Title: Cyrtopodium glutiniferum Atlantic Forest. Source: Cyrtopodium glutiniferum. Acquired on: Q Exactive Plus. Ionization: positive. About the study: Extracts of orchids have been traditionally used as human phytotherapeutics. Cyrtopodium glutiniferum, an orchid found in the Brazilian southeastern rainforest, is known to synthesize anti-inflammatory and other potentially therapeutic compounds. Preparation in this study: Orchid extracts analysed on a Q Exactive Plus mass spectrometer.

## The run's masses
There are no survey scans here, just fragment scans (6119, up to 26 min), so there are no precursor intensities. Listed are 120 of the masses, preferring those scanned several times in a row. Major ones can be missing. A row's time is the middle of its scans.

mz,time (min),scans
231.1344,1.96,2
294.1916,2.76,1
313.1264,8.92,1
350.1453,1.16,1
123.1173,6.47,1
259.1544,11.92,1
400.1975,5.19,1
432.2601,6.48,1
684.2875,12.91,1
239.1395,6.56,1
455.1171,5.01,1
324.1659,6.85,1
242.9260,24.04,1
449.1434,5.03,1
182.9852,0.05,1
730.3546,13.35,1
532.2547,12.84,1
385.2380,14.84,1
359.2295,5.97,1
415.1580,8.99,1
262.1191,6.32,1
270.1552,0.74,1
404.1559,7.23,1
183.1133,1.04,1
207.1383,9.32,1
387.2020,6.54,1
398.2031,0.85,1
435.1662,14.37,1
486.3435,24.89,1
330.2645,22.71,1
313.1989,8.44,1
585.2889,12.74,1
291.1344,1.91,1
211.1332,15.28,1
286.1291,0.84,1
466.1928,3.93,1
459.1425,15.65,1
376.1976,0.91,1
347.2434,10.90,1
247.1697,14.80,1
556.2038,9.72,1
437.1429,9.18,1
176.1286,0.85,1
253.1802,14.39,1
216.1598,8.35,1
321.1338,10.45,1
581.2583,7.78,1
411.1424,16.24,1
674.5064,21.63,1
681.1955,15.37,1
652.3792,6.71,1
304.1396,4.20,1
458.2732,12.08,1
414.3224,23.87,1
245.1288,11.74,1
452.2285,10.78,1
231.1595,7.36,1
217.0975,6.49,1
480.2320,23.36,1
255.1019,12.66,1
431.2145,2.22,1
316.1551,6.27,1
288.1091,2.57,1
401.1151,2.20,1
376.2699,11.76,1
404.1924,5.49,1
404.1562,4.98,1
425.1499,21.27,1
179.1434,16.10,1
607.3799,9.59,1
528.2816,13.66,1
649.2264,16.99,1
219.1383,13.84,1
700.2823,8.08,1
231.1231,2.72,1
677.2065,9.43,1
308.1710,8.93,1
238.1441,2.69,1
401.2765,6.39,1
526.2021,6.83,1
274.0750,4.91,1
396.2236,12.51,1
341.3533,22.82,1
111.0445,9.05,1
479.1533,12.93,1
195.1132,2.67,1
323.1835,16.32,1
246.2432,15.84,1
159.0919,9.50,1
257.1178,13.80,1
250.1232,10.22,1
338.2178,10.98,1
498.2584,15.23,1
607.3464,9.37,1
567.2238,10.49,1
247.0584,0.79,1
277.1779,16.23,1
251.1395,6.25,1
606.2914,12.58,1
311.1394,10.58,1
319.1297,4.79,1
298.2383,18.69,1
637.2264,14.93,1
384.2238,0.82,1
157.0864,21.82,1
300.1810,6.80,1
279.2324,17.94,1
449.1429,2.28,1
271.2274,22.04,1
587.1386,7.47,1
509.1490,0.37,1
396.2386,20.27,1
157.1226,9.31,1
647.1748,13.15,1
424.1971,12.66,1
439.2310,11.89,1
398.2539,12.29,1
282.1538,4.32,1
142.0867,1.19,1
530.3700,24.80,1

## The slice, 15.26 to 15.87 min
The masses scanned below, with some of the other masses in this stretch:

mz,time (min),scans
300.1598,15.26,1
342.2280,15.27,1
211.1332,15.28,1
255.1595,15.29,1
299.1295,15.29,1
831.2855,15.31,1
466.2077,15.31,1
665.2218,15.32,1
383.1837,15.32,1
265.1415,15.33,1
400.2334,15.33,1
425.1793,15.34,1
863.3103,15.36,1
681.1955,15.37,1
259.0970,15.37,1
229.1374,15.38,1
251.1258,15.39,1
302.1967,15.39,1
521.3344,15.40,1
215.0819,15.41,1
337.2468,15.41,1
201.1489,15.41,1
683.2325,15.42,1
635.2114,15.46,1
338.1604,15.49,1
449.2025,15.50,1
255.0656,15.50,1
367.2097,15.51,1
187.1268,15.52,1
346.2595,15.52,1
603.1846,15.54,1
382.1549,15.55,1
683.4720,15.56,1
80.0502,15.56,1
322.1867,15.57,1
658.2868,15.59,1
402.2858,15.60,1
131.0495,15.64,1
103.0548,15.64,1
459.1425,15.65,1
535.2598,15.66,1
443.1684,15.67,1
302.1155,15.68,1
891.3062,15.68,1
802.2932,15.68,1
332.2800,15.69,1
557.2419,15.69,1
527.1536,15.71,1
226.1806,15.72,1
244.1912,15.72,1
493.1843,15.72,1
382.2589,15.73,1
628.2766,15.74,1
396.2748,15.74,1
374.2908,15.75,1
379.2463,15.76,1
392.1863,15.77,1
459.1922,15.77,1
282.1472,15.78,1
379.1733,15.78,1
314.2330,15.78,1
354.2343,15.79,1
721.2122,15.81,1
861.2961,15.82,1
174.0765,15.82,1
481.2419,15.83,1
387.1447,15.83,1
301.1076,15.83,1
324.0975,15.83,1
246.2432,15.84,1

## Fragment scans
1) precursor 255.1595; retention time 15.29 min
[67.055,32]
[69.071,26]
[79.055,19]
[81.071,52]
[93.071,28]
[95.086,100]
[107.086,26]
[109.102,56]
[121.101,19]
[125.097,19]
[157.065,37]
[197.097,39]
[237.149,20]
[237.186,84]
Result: Likely formula C14H22O4 ([M+H]+, ion C14H23O4+).
Candidates for C14H22O4 [M+H]+, with the chance of each: 10-acetyloxydeca-2,8-dienyl acetate, CC(=O)OCC=CCCCCC=CCOC(C)=O 0.06; other 0.94
Peak assignments: 67.055 C5H7+; 69.071 C5H9+; 79.055 C6H7+; 81.071 C6H9+; 93.071 C7H9+; 95.086 C7H11+; 107.086 C8H11+; 109.102 C8H13+; 121.101 C9H13+; 125.097 C8H13O+; 157.065 C11H9O+; 237.149 C14H21O3+ (loss of H2O)

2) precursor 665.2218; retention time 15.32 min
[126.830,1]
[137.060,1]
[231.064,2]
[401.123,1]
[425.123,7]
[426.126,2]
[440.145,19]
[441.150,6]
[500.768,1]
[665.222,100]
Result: Likely formula C33H38O13 ([M+Na]+, ion C33H38NaO13+).

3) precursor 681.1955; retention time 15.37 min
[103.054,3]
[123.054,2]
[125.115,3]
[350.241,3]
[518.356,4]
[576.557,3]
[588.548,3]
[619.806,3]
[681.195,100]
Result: Appears at about the same time as scan 2, and together they fit one molecule, C33H38O13, as [M+Na]+ there and [M+K]+ here. That would make the ion C33H38KO13+.

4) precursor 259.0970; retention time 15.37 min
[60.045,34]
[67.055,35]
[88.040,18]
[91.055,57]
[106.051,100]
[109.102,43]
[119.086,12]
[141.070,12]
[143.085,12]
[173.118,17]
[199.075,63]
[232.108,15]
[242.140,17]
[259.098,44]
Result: Tentative composition C15H15O4+.

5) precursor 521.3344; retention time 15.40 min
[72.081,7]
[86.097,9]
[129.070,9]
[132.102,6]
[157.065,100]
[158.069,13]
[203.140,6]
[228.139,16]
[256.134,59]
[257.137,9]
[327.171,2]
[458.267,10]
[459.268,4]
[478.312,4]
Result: By mass alone: 157.065 C11H9O+, 132.102 C6H14NO2+, 129.070 C10H9+, 86.097 C5H12N+, 72.081 C4H10N+. Candidate ion formulas, none certain: C27H45N4O6+ 0.20.

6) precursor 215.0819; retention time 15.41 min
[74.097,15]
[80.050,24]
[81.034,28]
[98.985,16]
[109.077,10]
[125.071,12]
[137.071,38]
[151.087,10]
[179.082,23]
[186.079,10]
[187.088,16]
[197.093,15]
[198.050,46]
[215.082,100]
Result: Composition C12H11N2O2+; not identified further.

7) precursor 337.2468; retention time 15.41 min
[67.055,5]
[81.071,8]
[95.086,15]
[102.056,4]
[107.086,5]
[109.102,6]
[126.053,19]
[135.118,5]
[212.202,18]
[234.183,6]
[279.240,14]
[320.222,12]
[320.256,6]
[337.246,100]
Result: Tentative composition C17H34N2NaO3+.
Peak assignments: 67.055 C5H7+; 81.071 C6H9+; 95.086 C7H11+; 102.056 C4H8NO2+; 107.086 C8H11+; 109.102 C8H13+; 126.053 C4H9NNaO2+; 135.118 C10H15+; 212.202 C13H26NO+; 320.222 C17H31NNaO3+ (loss of NH3); 337.246 C17H34N2NaO3+ (precursor)

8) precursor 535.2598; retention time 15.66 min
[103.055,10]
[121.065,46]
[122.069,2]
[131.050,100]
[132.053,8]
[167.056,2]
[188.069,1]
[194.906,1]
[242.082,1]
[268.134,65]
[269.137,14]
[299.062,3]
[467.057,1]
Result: Composition C34H35N2O4+; not identified further.
Peak assignments: 103.055 C8H7+; 121.065 C8H9O+; 131.050 C9H7O+; 268.134 C17H18NO2+

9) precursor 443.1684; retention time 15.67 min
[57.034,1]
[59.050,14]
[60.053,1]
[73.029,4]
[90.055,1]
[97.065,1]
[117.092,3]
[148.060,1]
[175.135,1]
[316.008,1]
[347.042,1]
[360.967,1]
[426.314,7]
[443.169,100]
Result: Likely formula C22H28O8 ([M+Na]+, ion C22H28NaO8+). Class: Stilbenes. This ion alone may not settle the call.
Peak assignments: 57.034 C3H5O+; 59.050 C3H7O+; 73.029 C3H5O2+; 97.065 C6H9O+; 117.092 C6H13O2+; 443.169 C22H28NaO8+ (precursor)

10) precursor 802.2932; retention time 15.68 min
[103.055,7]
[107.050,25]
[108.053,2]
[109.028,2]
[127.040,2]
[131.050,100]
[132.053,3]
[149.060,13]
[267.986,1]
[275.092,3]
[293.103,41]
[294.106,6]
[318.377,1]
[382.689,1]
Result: Likely formula C39H44O17 ([M+NH4]+, ion C39H48NO17+).
Peak assignments: 103.055 C8H7+; 107.050 C7H7O+; 131.050 C9H7O+; 149.060 C9H9O2+

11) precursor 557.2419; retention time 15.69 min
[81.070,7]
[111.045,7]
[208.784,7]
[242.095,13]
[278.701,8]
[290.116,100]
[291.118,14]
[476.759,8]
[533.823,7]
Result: Composition C34H34N2NaO4+; not identified further. This ion alone may not settle the call.
Peak assignments: 81.070 C6H9+; 111.045 C6H7O2+; 242.095 C16H13NNa+; 290.116 C17H17NNaO2+

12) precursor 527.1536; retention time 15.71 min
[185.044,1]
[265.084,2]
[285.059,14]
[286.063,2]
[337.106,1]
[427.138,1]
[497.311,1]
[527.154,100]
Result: Likely formula C25H28O11 ([M+Na]+, ion C25H28NaO11+). Class: Stilbenes.
Peak assignments: 265.084 C15H14NaO3+; 285.059 C10H14NaO8+; 337.106 C18H18NaO5+; 427.138 C21H24NaO8+; 527.154 C25H28NaO11+ (precursor)

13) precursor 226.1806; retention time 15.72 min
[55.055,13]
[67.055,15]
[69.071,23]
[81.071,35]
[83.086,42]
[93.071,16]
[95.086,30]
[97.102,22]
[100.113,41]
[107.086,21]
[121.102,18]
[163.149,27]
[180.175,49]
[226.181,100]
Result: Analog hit: FA 13:1;O2 | [M+H-H2O]+ | delta -0.9840 | +HN -O. Ion formula C13H24NO2+. Likely change: O replaced by NH (such as acid to amide). The formula is firmer than the structure.
Peak assignments: 55.055 C4H7+; 67.055 C5H7+; 69.071 C5H9+; 81.071 C6H9+; 83.086 C6H11+; 93.071 C7H9+; 95.086 C7H11+; 97.102 C7H13+; 107.086 C8H11+; 121.102 C9H13+; 163.149 C12H19+ (loss of CH5NO2); 180.175 C12H22N+ (loss of CH2O2); 226.181 C13H24NO2+ (precursor)

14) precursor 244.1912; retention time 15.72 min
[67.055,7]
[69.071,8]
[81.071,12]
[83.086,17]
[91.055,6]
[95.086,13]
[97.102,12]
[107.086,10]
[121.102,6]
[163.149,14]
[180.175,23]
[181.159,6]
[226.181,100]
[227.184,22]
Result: Likely formula C13H25NO3 ([M+H]+, ion C13H26NO3+). Class: Fatty Acyls.
Candidates for C13H25NO3 [M+H]+, with the chance of each: 13-amino-13-oxotridecanoic acid, NC(=O)CCCCCCCCCCCC(=O)O (in silico) 0.21; other 0.79
Peak assignments: 67.055 C5H7+; 69.071 C5H9+; 81.071 C6H9+; 83.086 C6H11+; 91.055 C7H7+; 95.086 C7H11+; 97.102 C7H13+; 107.086 C8H11+; 121.102 C9H13+; 163.149 C12H19+; 180.175 C12H22N+ (loss of CH2O2 + H2O); 181.159 C12H21O+ (loss of CH5NO2); 226.181 C13H24NO2+ (loss of H2O)

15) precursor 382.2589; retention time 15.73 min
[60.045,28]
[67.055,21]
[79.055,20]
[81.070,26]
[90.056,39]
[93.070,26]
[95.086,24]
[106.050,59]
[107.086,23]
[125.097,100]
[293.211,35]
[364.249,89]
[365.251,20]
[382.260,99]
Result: Composition C21H36NO5+; not identified further. Class: Carboxylic acids and derivatives.
Peak assignments: 60.045 C2H6NO+; 67.055 C5H7+; 79.055 C6H7+; 81.070 C6H9+; 90.056 C3H8NO2+; 93.070 C7H9+; 95.086 C7H11+; 106.050 C3H8NO3+; 107.086 C8H11+; 125.097 C8H13O+; 364.249 C21H34NO4+ (loss of H2O); 382.260 C21H36NO5+ (precursor)

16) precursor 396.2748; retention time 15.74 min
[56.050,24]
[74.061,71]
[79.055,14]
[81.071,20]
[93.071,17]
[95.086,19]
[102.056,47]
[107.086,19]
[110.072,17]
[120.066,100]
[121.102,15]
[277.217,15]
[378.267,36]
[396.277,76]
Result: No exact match. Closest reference: FA 18:3 amide of threonine ([M+H]+ 380.2795), shifted by +15.9949 (+O). Formula C22H37NO5, [M+H]+. The formula is firmer than the structure.
Peak assignments: 56.050 C3H6N+; 74.061 C3H8NO+; 79.055 C6H7+; 81.071 C6H9+; 93.071 C7H9+; 95.086 C7H11+; 102.056 C4H8NO2+; 107.086 C8H11+; 120.066 C4H10NO3+; 121.102 C9H13+; 277.217 C18H29O2+; 396.277 C22H38NO5+ (precursor)

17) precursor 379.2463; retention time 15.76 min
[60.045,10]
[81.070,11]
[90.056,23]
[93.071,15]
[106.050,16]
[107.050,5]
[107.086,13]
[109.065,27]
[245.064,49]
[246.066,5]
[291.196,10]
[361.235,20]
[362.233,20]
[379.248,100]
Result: Tentative composition C20H36NaO5+. This ion alone may not settle the call.

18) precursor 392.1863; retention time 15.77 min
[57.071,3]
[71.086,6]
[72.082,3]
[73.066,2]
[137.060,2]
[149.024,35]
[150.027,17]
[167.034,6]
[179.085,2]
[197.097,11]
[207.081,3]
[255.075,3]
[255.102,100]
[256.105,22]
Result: By mass alone: 149.024 C8H5O3+, 71.086 C5H11+.

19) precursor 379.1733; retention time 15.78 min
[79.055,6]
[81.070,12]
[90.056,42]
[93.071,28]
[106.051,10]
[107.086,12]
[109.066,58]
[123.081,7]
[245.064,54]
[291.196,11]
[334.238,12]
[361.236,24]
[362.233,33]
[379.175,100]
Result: Likely formula C18H28O7 ([M+Na]+, ion C18H28NaO7+).
Peak assignments: 79.055 C6H7+; 81.070 C6H9+; 93.071 C7H9+; 107.086 C8H11+; 109.066 C7H9O+; 123.081 C8H11O+; 245.064 C8H14NaO7+; 291.196 C16H28NaO3+ (loss of C2O4); 379.175 C18H28NaO7+ (precursor)

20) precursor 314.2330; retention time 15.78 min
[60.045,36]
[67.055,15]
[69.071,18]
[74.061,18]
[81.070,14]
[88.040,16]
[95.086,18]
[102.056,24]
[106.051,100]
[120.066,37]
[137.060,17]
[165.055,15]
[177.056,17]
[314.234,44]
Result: Composition C17H32NO4+; not identified further.
Peak assignments: 60.045 C2H6NO+; 67.055 C5H7+; 69.071 C5H9+; 74.061 C3H8NO+; 81.070 C6H9+; 88.040 C3H6NO2+; 95.086 C7H11+; 102.056 C4H8NO2+; 106.051 C3H8NO3+; 120.066 C4H10NO3+; 137.060 C8H9O2+; 165.055 C9H9O3+; 314.234 C17H32NO4+ (precursor)

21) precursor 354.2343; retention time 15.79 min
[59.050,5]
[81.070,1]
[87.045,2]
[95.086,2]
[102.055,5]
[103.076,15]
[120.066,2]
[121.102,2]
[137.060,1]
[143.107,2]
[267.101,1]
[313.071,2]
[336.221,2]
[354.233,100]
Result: By mass alone: 121.102 C9H13+, 120.066 C4H10NO3+, 103.076 C5H11O2+, 102.055 C4H8NO2+, 95.086 C7H11+, 87.045 C4H7O2+, 81.070 C6H9+, 59.050 C3H7O+.

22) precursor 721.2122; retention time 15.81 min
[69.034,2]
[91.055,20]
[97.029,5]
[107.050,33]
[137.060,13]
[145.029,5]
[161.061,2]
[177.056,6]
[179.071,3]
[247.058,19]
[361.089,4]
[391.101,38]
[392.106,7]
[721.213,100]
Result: By mass alone: 107.050 C7H7O+, 97.029 C5H5O2+, 91.055 C7H7+, 69.034 C4H5O+.

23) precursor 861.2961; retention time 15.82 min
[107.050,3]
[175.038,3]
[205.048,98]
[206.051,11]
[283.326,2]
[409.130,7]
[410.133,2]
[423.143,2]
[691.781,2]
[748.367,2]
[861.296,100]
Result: Tentative composition C43H50NaO17+.
Candidates for C43H50O17 [M+Na]+, with the chance of each: COc1cc(C(O)C(CO)Oc2c(OC)cc(C(O)C(CO)Oc3c(OC)cc(C4Oc5c(OC)cc(C=CC=O)cc5C4CO)cc3OC)cc2OC)cc(OC)c1O (in silico) 0.13; other 0.87
Peak assignments: 205.048 C9H10NaO4+; 409.130 C23H21O7+; 861.296 C43H50NaO17+ (precursor)

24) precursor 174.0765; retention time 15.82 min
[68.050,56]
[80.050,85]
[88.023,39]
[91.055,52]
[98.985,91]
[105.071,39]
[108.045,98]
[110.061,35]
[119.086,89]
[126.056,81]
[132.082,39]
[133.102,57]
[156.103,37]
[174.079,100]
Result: Neutral losses: CH2O2 + H2O to 110.061. By mass alone: 126.056 C6H8NO2+, 110.061 C6H8NO+, 108.045 C6H6NO+, 105.071 C8H9+, 80.050 C5H6N+, 68.050 C4H6N+.

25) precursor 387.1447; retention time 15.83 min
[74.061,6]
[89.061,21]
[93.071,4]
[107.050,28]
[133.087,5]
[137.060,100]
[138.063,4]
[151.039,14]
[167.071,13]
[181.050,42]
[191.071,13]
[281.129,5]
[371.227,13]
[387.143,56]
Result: By mass alone: 107.050 C7H7O+, 89.061 C4H9O2+, 74.061 C3H8NO+.

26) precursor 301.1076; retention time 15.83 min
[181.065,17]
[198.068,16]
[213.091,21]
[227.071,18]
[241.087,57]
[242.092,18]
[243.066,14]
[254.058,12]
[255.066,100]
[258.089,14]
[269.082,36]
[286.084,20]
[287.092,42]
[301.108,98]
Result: Composition C17H17O5+; not identified further.
Peak assignments: 181.065 C13H9O+; 198.068 C13H10O2+•; 213.091 C14H13O2+ (loss of C3H4O3); 227.071 C14H11O3+ (loss of C3H6O2); 241.087 C15H13O3+ (loss of C2H4O2); 243.066 C14H11O4+ (loss of C3H6O); 254.058 C15H10O4+•; 255.066 C15H11O4+ (loss of C2H6O); 269.082 C16H13O4+ (loss of CH4O); 286.084 C16H14O5+•; 301.108 C17H17O5+ (precursor)

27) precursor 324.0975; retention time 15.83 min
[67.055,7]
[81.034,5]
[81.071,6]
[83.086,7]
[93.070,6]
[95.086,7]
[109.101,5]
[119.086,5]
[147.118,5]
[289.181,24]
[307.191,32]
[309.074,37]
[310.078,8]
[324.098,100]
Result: By mass alone: 119.086 C9H11+, 109.101 C8H13+, 95.086 C7H11+, 93.070 C7H9+, 83.086 C6H11+, 81.071 C6H9+, 81.034 C5H5O+, 67.055 C5H7+.

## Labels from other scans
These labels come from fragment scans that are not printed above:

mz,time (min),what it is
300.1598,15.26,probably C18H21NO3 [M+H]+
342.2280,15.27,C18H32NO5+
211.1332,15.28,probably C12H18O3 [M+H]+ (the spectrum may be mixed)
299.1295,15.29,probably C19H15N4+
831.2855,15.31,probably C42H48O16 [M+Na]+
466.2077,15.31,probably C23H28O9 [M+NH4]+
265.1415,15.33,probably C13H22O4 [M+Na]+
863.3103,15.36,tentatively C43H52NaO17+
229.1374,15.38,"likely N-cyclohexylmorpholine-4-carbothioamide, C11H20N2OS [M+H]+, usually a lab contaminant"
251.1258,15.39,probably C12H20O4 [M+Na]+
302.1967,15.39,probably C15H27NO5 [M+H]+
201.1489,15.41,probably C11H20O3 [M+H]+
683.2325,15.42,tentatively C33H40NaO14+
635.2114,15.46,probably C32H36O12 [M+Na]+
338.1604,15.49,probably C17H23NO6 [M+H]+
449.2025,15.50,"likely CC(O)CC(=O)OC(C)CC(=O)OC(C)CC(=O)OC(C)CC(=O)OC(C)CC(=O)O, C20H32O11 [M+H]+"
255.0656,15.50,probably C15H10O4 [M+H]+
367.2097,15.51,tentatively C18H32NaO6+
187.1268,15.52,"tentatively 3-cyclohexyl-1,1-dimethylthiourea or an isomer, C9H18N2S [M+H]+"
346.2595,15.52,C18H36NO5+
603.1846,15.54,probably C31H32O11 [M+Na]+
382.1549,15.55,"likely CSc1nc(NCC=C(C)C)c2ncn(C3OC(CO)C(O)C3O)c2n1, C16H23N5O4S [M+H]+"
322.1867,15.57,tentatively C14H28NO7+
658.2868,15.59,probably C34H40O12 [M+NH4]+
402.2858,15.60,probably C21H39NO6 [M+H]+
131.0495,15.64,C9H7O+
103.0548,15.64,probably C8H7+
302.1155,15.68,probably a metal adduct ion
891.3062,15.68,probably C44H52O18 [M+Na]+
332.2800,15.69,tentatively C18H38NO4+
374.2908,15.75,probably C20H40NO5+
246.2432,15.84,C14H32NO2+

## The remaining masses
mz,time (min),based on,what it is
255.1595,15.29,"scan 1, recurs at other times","probably C14H22O4 [M+H]+ (perhaps background, or a peak's tail)"
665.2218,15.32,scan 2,probably C33H38O13 [M+Na]+
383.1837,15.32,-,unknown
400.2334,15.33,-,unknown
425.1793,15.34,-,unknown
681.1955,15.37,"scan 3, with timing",probably [M+K]+ of the molecule that gives 665.2218 (C33H38O13)
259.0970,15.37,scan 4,tentatively C15H15O4+
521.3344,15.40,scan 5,unknown
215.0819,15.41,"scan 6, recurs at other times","probably C12H11N2O2+ (perhaps background, or a peak's tail)"
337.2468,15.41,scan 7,tentatively C17H34N2NaO3+
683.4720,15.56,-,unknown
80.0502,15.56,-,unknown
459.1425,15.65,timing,probably [M+K]+ of the molecule that gives 443.1684 (C22H28O8)
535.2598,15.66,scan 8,C34H35N2O4+
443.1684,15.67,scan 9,probably C22H28O8 [M+Na]+
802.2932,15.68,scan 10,probably C39H44O17 [M+NH4]+
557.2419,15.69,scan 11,probably C34H34N2NaO4+
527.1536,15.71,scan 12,probably C25H28O11 [M+Na]+
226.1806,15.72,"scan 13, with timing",probably [M+H-H2O]+ of the molecule that gives 244.1912 (C13H25NO3)
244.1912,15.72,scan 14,probably C13H25NO3 [M+H]+
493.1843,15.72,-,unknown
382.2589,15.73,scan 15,C21H36NO5+
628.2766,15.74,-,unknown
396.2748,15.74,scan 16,probably C22H37NO5 [M+H]+
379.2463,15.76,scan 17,tentatively C20H36NaO5+
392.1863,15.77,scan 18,unknown
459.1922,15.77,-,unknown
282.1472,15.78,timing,probably [M+K]+ of the molecule that gives 244.1912 (C13H25NO3)
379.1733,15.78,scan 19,probably C18H28O7 [M+Na]+
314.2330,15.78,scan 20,C17H32NO4+
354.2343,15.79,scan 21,unknown
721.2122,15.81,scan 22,unknown
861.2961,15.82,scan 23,tentatively C43H50NaO17+
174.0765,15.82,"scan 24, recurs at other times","unknown (perhaps background, or a peak's tail)"
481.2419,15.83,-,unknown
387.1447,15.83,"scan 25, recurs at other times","unknown (perhaps background, or a peak's tail)"
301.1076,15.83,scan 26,C17H17O5+
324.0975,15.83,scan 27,unknown

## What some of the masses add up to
- At 15.32 min, 2 masses probably come from one molecule, C33H38O13: 665.2218 [M+Na]+ and 681.1955 [M+K]+.
- At 15.67 min, 2 masses probably come from one molecule, C22H28O8: 443.1684 [M+Na]+ and 459.1425 [M+K]+.
- At 15.72 min, 3 masses probably come from one molecule, C13H25NO3: 244.1912 [M+H]+, 282.1472 [M+K]+ and 226.1806 [M+H-H2O]+.